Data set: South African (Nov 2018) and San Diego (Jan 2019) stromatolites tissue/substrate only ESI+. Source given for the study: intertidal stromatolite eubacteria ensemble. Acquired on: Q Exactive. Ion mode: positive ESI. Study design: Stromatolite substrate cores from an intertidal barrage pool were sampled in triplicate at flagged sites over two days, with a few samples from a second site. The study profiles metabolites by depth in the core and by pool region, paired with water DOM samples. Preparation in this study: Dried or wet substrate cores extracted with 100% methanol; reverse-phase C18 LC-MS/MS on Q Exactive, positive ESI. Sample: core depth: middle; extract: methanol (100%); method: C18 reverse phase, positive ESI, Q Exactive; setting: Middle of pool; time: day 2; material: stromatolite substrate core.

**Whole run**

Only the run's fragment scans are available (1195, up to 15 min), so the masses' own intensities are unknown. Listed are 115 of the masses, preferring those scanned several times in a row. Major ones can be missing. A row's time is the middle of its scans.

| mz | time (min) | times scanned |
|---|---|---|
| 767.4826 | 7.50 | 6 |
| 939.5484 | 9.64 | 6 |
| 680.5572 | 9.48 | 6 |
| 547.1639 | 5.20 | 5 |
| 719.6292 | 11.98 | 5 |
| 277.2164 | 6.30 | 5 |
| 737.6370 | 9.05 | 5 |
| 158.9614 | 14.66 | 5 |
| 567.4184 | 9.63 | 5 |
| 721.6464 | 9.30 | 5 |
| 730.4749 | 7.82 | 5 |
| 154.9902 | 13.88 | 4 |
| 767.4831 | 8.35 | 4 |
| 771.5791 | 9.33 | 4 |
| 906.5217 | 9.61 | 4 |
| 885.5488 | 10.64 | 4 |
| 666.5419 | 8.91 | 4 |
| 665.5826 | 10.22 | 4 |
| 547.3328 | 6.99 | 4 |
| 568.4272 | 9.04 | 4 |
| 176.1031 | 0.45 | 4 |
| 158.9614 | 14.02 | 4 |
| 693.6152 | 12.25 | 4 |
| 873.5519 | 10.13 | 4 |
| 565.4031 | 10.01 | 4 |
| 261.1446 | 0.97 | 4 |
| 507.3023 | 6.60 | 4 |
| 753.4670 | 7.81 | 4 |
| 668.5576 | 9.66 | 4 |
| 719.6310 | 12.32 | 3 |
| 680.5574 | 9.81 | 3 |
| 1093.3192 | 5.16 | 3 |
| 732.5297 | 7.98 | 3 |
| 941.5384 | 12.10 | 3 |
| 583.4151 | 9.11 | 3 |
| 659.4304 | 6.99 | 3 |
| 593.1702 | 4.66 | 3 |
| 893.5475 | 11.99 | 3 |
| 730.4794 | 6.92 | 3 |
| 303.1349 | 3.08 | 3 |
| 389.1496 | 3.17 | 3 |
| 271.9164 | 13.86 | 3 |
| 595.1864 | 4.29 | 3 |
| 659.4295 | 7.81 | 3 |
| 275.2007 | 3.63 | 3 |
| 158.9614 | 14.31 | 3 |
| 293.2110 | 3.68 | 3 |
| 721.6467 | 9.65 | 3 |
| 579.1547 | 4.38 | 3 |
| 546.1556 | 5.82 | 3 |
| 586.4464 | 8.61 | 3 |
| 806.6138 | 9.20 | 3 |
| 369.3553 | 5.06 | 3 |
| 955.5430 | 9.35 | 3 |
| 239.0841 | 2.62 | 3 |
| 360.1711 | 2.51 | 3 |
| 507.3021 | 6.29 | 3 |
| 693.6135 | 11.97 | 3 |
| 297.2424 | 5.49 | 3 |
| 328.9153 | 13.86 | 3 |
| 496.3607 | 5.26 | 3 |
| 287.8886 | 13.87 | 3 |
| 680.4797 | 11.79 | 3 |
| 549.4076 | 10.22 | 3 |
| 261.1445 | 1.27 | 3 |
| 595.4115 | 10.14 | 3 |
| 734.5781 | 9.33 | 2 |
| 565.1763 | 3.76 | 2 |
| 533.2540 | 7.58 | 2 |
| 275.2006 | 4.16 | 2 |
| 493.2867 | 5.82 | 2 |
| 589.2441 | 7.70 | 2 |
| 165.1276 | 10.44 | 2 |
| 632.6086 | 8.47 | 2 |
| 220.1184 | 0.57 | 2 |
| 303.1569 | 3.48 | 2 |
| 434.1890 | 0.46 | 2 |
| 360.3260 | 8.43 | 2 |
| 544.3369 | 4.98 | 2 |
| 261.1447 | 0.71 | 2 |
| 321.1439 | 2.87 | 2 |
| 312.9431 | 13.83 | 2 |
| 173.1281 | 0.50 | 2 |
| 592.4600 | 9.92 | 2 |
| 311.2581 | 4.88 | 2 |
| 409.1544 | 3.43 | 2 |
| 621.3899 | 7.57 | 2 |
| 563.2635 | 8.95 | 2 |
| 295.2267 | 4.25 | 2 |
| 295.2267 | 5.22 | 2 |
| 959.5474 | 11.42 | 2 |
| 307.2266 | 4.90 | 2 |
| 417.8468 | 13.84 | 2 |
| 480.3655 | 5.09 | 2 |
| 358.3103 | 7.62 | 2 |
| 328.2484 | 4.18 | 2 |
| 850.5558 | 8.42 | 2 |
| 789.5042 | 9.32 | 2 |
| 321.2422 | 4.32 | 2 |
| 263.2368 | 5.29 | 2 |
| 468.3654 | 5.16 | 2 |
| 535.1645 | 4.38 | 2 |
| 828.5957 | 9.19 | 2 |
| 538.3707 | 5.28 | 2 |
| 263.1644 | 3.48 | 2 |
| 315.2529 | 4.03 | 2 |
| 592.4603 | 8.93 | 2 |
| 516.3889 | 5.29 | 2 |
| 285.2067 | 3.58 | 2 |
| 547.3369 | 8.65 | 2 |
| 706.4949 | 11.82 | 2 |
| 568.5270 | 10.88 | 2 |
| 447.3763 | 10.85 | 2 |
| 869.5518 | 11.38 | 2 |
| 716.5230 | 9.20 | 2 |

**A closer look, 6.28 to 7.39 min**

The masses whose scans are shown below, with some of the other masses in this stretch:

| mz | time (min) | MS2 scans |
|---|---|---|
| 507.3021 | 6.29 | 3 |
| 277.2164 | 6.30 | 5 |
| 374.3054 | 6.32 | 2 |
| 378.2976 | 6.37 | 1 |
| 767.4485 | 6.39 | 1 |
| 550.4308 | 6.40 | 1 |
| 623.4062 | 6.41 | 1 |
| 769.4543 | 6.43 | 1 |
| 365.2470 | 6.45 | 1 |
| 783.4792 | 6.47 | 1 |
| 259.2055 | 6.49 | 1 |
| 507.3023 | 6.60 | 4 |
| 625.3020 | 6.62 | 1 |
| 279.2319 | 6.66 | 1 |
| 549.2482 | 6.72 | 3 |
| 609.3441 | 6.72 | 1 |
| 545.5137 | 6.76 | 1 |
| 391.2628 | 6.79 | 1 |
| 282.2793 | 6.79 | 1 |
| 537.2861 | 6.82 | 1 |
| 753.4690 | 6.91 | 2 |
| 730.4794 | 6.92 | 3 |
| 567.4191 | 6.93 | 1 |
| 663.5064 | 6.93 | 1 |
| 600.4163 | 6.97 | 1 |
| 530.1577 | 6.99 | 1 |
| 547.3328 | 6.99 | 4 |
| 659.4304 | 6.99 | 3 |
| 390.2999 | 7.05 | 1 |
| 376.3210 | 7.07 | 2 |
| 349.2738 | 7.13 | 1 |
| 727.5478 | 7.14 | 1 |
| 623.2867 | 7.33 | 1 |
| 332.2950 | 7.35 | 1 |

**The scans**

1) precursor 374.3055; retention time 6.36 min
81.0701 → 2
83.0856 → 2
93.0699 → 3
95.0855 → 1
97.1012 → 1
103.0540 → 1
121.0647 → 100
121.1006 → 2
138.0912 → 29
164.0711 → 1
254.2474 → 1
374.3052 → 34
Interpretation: Likely formula C24H39NO2 ([M+H]+, ion C24H40NO2+).
Peak formulas, by exact mass: m/z 374.3052 C24H40NO2+ (precursor); m/z 138.0912 C8H12NO+; m/z 121.0647 C8H9O+

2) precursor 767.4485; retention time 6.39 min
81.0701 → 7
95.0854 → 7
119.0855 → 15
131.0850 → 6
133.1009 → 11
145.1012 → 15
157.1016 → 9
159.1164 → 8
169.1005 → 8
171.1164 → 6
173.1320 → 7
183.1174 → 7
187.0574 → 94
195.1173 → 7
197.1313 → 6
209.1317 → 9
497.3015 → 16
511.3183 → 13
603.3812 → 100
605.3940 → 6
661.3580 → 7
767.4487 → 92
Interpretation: Likely formula C46H64O8 ([M+Na]+, ion C46H64NaO8+).
Peak formulas, by exact mass: m/z 767.4487 C46H64NaO8+ (precursor); m/z 605.3940 C40H54NaO3+; m/z 603.3812 C40H52NaO3+; m/z 511.3183 C33H44NaO3+; m/z 497.3015 C32H42NaO3+; m/z 209.1317 C16H17+; m/z 195.1173 C15H15+; m/z 187.0574 C6H12NaO5+; m/z 183.1174 C14H15+; m/z 173.1320 C13H17+; m/z 171.1164 C13H15+; m/z 169.1005 C13H13+; m/z 159.1164 C12H15+; m/z 157.1016 C12H13+; m/z 145.1012 C11H13+; m/z 133.1009 C10H13+; m/z 131.0850 C10H11+; m/z 119.0855 C9H11+; m/z 95.0854 C7H11+; m/z 81.0701 C6H9+

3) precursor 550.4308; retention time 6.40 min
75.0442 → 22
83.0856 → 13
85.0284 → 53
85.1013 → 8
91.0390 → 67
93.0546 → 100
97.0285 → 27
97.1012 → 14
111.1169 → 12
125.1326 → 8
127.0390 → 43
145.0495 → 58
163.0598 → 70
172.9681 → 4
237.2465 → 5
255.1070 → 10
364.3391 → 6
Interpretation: Likely formula C29H56O8 ([M+NH4]+, ion C29H60NO8+).
Peak formulas, by exact mass: m/z 255.1070 C9H19O8+; m/z 163.0598 C6H11O5+; m/z 145.0495 C6H9O4+; m/z 127.0390 C6H7O3+; m/z 125.1326 C9H17+; m/z 111.1169 C8H15+; m/z 97.1012 C7H13+; m/z 97.0285 C5H5O2+; m/z 93.0546 C3H9O3+; m/z 91.0390 C3H7O3+; m/z 85.1013 C6H13+; m/z 85.0284 C4H5O2+; m/z 83.0856 C6H11+; m/z 75.0442 C3H7O2+
Structure candidates for C29H56O8 [M+NH4]+, most likely first: CC(=CCOCC(O)COC1OC(CO)C(O)C(O)C1O)CCCC(C)CCCC(C)CCCC(C)C (in silico), p=0.16; CC(=CCOCC(CO)OC1OC(CO)C(O)C(O)C1O)CCCC(C)CCCC(C)CCCC(C)C (in silico), p=0.04; other, p=0.80

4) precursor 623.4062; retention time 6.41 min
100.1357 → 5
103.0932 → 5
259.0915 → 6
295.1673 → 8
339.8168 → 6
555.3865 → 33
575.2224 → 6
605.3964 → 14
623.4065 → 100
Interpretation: The ion is C40H56NaO4+. A better scan would help confirm this.

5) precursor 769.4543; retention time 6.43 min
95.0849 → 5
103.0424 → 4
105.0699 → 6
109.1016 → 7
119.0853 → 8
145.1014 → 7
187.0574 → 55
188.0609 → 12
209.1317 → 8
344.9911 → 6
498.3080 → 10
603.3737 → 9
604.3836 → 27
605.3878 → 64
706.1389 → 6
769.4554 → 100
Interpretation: Tentative composition C46H64NaO8+. What was isolated is the M+2 isotope of that ion.

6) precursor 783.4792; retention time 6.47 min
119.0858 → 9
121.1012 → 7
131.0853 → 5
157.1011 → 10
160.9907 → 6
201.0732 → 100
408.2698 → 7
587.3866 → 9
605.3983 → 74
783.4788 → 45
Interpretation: Likely formula C47H68O8 ([M+Na]+, ion C47H68NaO8+). A better scan would help confirm this.
Peak formulas, by exact mass: m/z 783.4788 C47H68NaO8+ (precursor); m/z 605.3983 C40H54NaO3+; m/z 587.3866 C40H52NaO2+; m/z 201.0732 C7H14NaO5+; m/z 157.1011 C12H13+; m/z 131.0853 C10H11+; m/z 121.1012 C9H13+; m/z 119.0858 C9H11+

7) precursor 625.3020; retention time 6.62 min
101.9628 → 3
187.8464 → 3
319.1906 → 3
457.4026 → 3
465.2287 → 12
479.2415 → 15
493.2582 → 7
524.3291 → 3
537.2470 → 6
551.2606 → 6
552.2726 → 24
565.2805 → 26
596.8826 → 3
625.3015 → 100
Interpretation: Likely formula C36H40N4O6 ([M+H]+, ion C36H41N4O6+). Class: Tetrapyrroles and derivatives.
Peak formulas, by exact mass: m/z 625.3015 C36H41N4O6+ (precursor); m/z 565.2805 C34H37N4O4+ (loss of C2H4O2); m/z 479.2415 C29H35O6+
Structure candidates for C36H40N4O6 [M+H]+, most likely first: COC(=O)CCC1=C(C)c2cc3[nH]c(cc3C)cc3[nH]c(cc4nc(cc1n2)C(CCC(=O)OC)=C4C)c(CCC(=O)OC)c3C, p=0.10; COC(=O)CCC1=C(C)c2cc3[nH]c(cc4[nH]c(cc5nc(cc1n2)C(CCC(=O)OC)=C5C)c(=C(C)O)c4C)c(=C(C)O)c3C, p=0.03; other, p=0.87

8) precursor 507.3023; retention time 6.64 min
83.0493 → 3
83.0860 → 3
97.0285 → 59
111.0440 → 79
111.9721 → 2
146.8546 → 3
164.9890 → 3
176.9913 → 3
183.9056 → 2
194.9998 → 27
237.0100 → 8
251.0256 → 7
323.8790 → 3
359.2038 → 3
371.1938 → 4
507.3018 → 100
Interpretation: Small ions: 111.0440 C6H7O2+, 97.0285 C5H5O2+.

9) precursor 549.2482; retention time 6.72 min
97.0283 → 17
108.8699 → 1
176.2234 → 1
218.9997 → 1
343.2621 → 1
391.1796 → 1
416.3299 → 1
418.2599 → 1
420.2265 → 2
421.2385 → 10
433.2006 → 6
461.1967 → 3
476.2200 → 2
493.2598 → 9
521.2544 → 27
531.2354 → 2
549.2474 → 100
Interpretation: Formula only (level 4): ion C32H37O8+; adduct uncertain.
Peak formulas, by exact mass: m/z 549.2474 C32H37O8+ (precursor); m/z 531.2354 C32H35O7+ (loss of H2O); m/z 521.2544 C31H37O7+ (loss of CO); m/z 493.2598 C30H37O6+ (loss of C2O2); m/z 461.1967 C28H29O6+ (loss of C4H8O2); m/z 433.2006 C27H29O5+; m/z 421.2385 C27H33O4+; m/z 97.0283 C5H5O2+

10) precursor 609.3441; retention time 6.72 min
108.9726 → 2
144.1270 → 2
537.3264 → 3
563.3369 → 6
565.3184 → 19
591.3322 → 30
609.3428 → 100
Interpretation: Losses from the precursor: H2O to 591.3322, CH2O2 to 563.3369.

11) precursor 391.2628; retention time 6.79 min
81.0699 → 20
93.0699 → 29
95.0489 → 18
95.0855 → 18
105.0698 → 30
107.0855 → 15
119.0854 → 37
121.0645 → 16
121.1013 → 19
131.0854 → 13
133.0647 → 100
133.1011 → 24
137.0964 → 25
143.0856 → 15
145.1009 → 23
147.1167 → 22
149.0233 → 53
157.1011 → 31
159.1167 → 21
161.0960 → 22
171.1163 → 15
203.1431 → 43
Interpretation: Tentative composition C27H35O2+.
Peak formulas, by exact mass: m/z 203.1431 C14H19O+; m/z 171.1163 C13H15+; m/z 161.0960 C11H13O+; m/z 159.1167 C12H15+; m/z 157.1011 C12H13+; m/z 147.1167 C11H15+; m/z 145.1009 C11H13+; m/z 143.0856 C11H11+; m/z 137.0964 C9H13O+; m/z 133.1011 C10H13+; m/z 133.0647 C9H9O+; m/z 131.0854 C10H11+; m/z 121.1013 C9H13+; m/z 121.0645 C8H9O+; m/z 119.0854 C9H11+; m/z 107.0855 C8H11+; m/z 105.0698 C8H9+; m/z 95.0855 C7H11+; m/z 95.0489 C6H7O+; m/z 93.0699 C7H9+; m/z 81.0699 C6H9+
Structure candidates for C27H34O2 [M+H]+, most likely first: CC(C=CC=O)=CC=CC=C(C)C=CC=C(C)C=CC1=C(C)C(=O)CCC1(C)C (in silico), p=0.21; other, p=0.79

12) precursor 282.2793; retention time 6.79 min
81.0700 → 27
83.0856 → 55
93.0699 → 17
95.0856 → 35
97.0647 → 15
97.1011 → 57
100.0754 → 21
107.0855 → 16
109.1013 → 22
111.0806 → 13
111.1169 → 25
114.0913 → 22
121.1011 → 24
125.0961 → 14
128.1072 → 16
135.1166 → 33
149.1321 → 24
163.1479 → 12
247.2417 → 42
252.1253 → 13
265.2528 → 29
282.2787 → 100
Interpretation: A weak lead: FA 18:1 amide, C18H35NO, [M+H]+.
Peak formulas, by exact mass: m/z 282.2787 C18H36NO+ (precursor); m/z 265.2528 C18H33O+ (loss of NH3); m/z 247.2417 C18H31+ (loss of H2O + NH3); m/z 149.1321 C11H17+; m/z 135.1166 C10H15+; m/z 128.1072 C7H14NO+; m/z 125.0961 C8H13O+; m/z 121.1011 C9H13+; m/z 114.0913 C6H12NO+; m/z 111.1169 C8H15+; m/z 111.0806 C7H11O+; m/z 109.1013 C8H13+; m/z 107.0855 C8H11+; m/z 100.0754 C5H10NO+; m/z 97.1011 C7H13+; m/z 97.0647 C6H9O+; m/z 95.0856 C7H11+; m/z 93.0699 C7H9+; m/z 83.0856 C6H11+; m/z 81.0700 C6H9+

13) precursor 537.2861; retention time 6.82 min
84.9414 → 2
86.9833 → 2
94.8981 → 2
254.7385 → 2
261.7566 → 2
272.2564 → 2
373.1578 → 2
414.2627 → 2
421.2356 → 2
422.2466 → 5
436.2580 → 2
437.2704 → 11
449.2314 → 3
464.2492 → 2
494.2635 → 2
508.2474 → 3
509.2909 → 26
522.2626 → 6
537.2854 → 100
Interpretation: Tentative composition C33H37N4O3+. Class: Tetrapyrroles and derivatives.
Peak formulas, by exact mass: m/z 537.2854 C33H37N4O3+ (precursor); m/z 522.2626 C32H34N4O3+•; m/z 509.2909 C32H37N4O2+ (loss of CO); m/z 508.2474 C31H32N4O3+•; m/z 437.2704 C29H33N4+; m/z 422.2466 C30H32NO+; m/z 373.1578 C28H21O+
Structure candidates for C33H36N4O3 [M+H]+, most likely first: C=Cc1c(C)c2[nH]c1=CC1=NC(=Cc3[nH]c4c(c3C)C(=O)OC(=O)C4C3N=C(C=2)C(C)C3CCC)C(CC)=C1C, p=0.13; C=Cc1c(C)c2cc3nc(c(C)c4nc(cc5[nH]c(cc1[nH]2)c(C)c5CC)C(C)=C4)C(CCC(=O)OC=O)C3C, p=0.10; C=Cc1c2[nH]c(c1C)C=C1NC(=C3CC(=O)OC(=O)c4c3[nH]c(c4C)C=c3[nH]c(c(C)c3CC)=C2)C(CC)C1C, p=0.04; other, p=0.73

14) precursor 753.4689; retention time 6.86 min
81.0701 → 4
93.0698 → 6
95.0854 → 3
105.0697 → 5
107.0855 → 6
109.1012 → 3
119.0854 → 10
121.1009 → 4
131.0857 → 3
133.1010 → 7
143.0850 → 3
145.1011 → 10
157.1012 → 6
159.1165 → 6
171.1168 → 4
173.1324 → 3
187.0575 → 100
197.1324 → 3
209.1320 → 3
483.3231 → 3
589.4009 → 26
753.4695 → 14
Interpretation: Likely formula C46H66O7 ([M+Na]+, ion C46H66NaO7+).
Peak formulas, by exact mass: m/z 753.4695 C46H66NaO7+ (precursor); m/z 589.4009 C40H54NaO2+; m/z 187.0575 C6H12NaO5+; m/z 159.1165 C12H15+; m/z 157.1012 C12H13+; m/z 145.1011 C11H13+; m/z 133.1010 C10H13+; m/z 119.0854 C9H11+; m/z 107.0855 C8H11+; m/z 105.0697 C8H9+; m/z 93.0698 C7H9+
Structure candidates for C46H66O7 [M+Na]+, most likely first: Myxoxanthophyll, CC(C=CC=C(C)C=CC=C(C)C=CC(OC1OC(C)C(O)C(O)C1O)C(C)(C)O)=CC=CC=C(C)C=CC=C(C)C=CC1=C(C)CC(O)CC1(C)C, p=0.16; other, p=0.84

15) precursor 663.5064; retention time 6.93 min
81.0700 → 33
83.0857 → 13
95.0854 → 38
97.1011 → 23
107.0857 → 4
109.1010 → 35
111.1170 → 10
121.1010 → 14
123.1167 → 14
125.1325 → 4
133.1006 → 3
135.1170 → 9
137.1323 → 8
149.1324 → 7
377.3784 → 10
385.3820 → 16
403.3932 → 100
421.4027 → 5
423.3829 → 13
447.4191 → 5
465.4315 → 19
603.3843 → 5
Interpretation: Likely formula C36H70O10 ([M+H]+, ion C36H71O10+).
Peak formulas, by exact mass: m/z 465.4315 C30H57O3+; m/z 423.3829 C27H51O3+; m/z 421.4027 C28H53O2+; m/z 377.3784 C26H49O+; m/z 149.1324 C11H17+; m/z 137.1323 C10H17+; m/z 135.1170 C10H15+; m/z 123.1167 C9H15+; m/z 121.1010 C9H13+; m/z 111.1170 C8H15+; m/z 109.1010 C8H13+; m/z 97.1011 C7H13+; m/z 95.0854 C7H11+; m/z 83.0857 C6H11+; m/z 81.0700 C6H9+

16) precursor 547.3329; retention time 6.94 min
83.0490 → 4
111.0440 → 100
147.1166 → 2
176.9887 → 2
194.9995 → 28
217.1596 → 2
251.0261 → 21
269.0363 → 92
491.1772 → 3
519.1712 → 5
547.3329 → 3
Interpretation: Ranked ion formulas (unconfirmed): C35H48O3P+ 0.21. Small ions: 111.0440 C6H7O2+.

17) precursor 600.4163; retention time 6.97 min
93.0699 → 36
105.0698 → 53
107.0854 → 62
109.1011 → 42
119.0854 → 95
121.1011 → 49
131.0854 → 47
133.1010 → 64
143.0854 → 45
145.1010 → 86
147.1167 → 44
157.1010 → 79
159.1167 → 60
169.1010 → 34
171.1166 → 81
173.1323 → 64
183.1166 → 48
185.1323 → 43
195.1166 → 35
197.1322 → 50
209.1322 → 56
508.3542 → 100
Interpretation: Ranked ion formulas (unconfirmed): C36H59NO4P+ 0.11. Small ions: 173.1323 C13H17+, 171.1166 C13H15+, 169.1010 C13H13+, 159.1167 C12H15+, 157.1010 C12H13+, 147.1167 C11H15+, 145.1010 C11H13+, 143.0854 C11H11+, 133.1010 C10H13+, 131.0854 C10H11+, 121.1011 C9H13+, 119.0854 C9H11+, 109.1011 C8H13+, 107.0854 C8H11+, 105.0698 C8H9+, 93.0699 C7H9+.

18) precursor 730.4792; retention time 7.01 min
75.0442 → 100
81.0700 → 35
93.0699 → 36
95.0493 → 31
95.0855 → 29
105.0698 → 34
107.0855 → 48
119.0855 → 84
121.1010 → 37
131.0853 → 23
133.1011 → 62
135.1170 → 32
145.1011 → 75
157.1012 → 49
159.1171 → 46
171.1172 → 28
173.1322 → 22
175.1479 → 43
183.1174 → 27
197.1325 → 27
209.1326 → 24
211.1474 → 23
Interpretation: Ranked ion formulas (unconfirmed): C42H69NO7P+ 0.23. Small ions: 173.1322 C13H17+, 171.1172 C13H15+, 159.1171 C12H15+, 157.1012 C12H13+, 145.1011 C11H13+, 135.1170 C10H15+, 133.1011 C10H13+, 131.0853 C10H11+, 121.1010 C9H13+, 119.0855 C9H11+, 107.0855 C8H11+, 105.0698 C8H9+, 95.0855 C7H11+, 95.0493 C6H7O+, 93.0699 C7H9+, 81.0700 C6H9+, 75.0442 C3H7O2+.

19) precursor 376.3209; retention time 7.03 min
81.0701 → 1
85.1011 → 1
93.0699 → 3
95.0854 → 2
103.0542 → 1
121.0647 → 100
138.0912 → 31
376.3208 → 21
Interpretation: Likely N-[2-(4-hydroxyphenyl)ethyl]hexadecanamide, CCCCCCCCCCCCCCCC(=O)NCCc1ccc(O)cc1 or a close isomer (C24H41NO2, [M+H]+). Class: Phenols.
Peak formulas, by exact mass: m/z 376.3208 C24H42NO2+ (precursor); m/z 138.0912 C8H12NO+; m/z 121.0647 C8H9O+
Structure candidates for C24H41NO2 [M+H]+, most likely first: N-[2-(4-hydroxyphenyl)ethyl]hexadecanamide, CCCCCCCCCCCCCCCC(=O)NCCc1ccc(O)cc1, p=0.49; other, p=0.51

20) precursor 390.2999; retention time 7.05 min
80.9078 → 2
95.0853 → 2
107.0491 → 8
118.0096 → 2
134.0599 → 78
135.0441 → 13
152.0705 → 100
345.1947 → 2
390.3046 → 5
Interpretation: The ion is C24H40NO3+.
Peak formulas, by exact mass: m/z 390.3046 C24H40NO3+ (precursor); m/z 152.0705 C8H10NO2+; m/z 135.0441 C8H7O2+; m/z 134.0599 C8H8NO+; m/z 107.0491 C7H7O+
Structure candidates, most likely first: CCCCCCCCCCCCCCCC(=O)NCC(O)c1ccc(O)c(O)c1 as [M+H-H2O]+ (in silico), p=0.20; N-(1-hydroxy-2-oxo-2-phenylethyl)hexadecanamide, CCCCCCCCCCCCCCCC(=O)NC(O)C(=O)c1ccccc1 as [M+H]+, p=0.03; other, p=0.77

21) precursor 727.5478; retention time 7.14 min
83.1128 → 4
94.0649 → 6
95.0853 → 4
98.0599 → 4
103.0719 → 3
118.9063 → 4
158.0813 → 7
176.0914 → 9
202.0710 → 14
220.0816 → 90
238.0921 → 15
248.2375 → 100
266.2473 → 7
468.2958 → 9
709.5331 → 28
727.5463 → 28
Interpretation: Small ions: 158.0813 C7H12NO3+, 94.0649 C6H8N+.

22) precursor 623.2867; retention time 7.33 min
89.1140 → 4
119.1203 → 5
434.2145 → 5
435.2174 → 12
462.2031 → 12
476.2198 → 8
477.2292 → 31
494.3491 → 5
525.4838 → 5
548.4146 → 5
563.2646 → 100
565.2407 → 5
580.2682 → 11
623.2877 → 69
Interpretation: Likely formula C36H38N4O6 ([M+H]+, ion C36H39N4O6+).
Peak formulas, by exact mass: m/z 623.2877 C36H39N4O6+ (precursor); m/z 563.2646 C34H35N4O4+ (loss of C2H4O2); m/z 477.2292 C30H29N4O2+; m/z 462.2031 C26H28N3O5+
Structure candidates for C36H38N4O6 [M+H]+, most likely first: COC(=O)CCC1=C(C)C2=NC1=CC1=NC(=CC3=NC(=Cc4[nH]c(c(=C(C)O)c4C)=C2)C(C(C)=O)=C3C)C(C)=C1CCC(=O)OC, p=0.23; CC=C1c2cc3[nH]c4c(c3C)C(=O)C(C(=O)OC)c4c3nc(cc4[nH]c(cc(n2)C1C)c(C(C)=O)c4C)C(C)C3CCC(=O)OC, p=0.08; COC(=O)CCC1=C(C)c2cc3nc(cc4[nH]c(cc5[nH]c(cc1n2)c(CCC(=O)OC)c5C)c(CC=O)c4C)C(CC=O)=C3C, p=0.06; other, p=0.63

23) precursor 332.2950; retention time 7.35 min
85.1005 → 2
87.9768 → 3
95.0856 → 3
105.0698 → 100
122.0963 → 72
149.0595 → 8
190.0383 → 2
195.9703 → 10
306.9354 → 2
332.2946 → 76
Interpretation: Likely formula C22H37NO ([M+H]+, ion C22H38NO+). Class: Fatty Acyls.
Peak formulas, by exact mass: m/z 332.2946 C22H38NO+ (precursor); m/z 122.0963 C8H12N+; m/z 105.0698 C8H9+

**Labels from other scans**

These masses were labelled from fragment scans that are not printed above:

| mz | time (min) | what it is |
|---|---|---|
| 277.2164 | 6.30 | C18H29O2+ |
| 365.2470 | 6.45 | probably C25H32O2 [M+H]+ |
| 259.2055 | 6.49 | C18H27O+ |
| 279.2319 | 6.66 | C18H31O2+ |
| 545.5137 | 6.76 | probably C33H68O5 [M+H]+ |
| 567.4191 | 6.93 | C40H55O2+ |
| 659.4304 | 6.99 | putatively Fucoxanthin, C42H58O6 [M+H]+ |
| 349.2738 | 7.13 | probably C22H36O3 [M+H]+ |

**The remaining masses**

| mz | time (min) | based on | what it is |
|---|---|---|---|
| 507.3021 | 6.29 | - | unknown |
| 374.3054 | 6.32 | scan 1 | probably C24H39NO2 [M+H]+ |
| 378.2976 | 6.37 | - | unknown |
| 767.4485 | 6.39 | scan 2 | probably C46H64O8 [M+Na]+ |
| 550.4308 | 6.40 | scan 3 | probably C29H56O8 [M+NH4]+ |
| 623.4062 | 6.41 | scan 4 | probably C40H56NaO4+ |
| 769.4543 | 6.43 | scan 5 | perhaps an isotope peak of C46H64NaO8+ |
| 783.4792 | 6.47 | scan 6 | probably C47H68O8 [M+Na]+ |
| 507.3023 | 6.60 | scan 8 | unknown |
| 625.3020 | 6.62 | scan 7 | probably C36H40N4O6 [M+H]+ |
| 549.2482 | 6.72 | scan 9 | C32H37O8+ |
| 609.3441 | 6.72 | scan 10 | unknown |
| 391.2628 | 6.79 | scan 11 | tentatively C27H35O2+ |
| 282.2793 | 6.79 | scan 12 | tentatively FA 18:1 amide, C18H35NO [M+H]+, usually a lab contaminant |
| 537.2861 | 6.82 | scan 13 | tentatively C33H37N4O3+ |
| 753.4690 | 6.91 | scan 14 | probably C46H66O7 [M+Na]+ |
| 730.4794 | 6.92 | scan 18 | unknown |
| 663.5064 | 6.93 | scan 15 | probably C36H70O10 [M+H]+ |
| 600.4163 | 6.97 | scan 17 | unknown |
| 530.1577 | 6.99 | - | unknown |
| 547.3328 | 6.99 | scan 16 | unknown |
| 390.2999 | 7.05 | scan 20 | C24H40NO3+ |
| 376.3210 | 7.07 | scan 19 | likely N-[2-(4-hydroxyphenyl)ethyl]hexadecanamide or an isomer, C24H41NO2 [M+H]+ |
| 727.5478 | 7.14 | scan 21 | unknown |
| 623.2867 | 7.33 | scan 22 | probably C36H38N4O6 [M+H]+ |
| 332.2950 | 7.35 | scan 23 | probably C22H37NO [M+H]+ |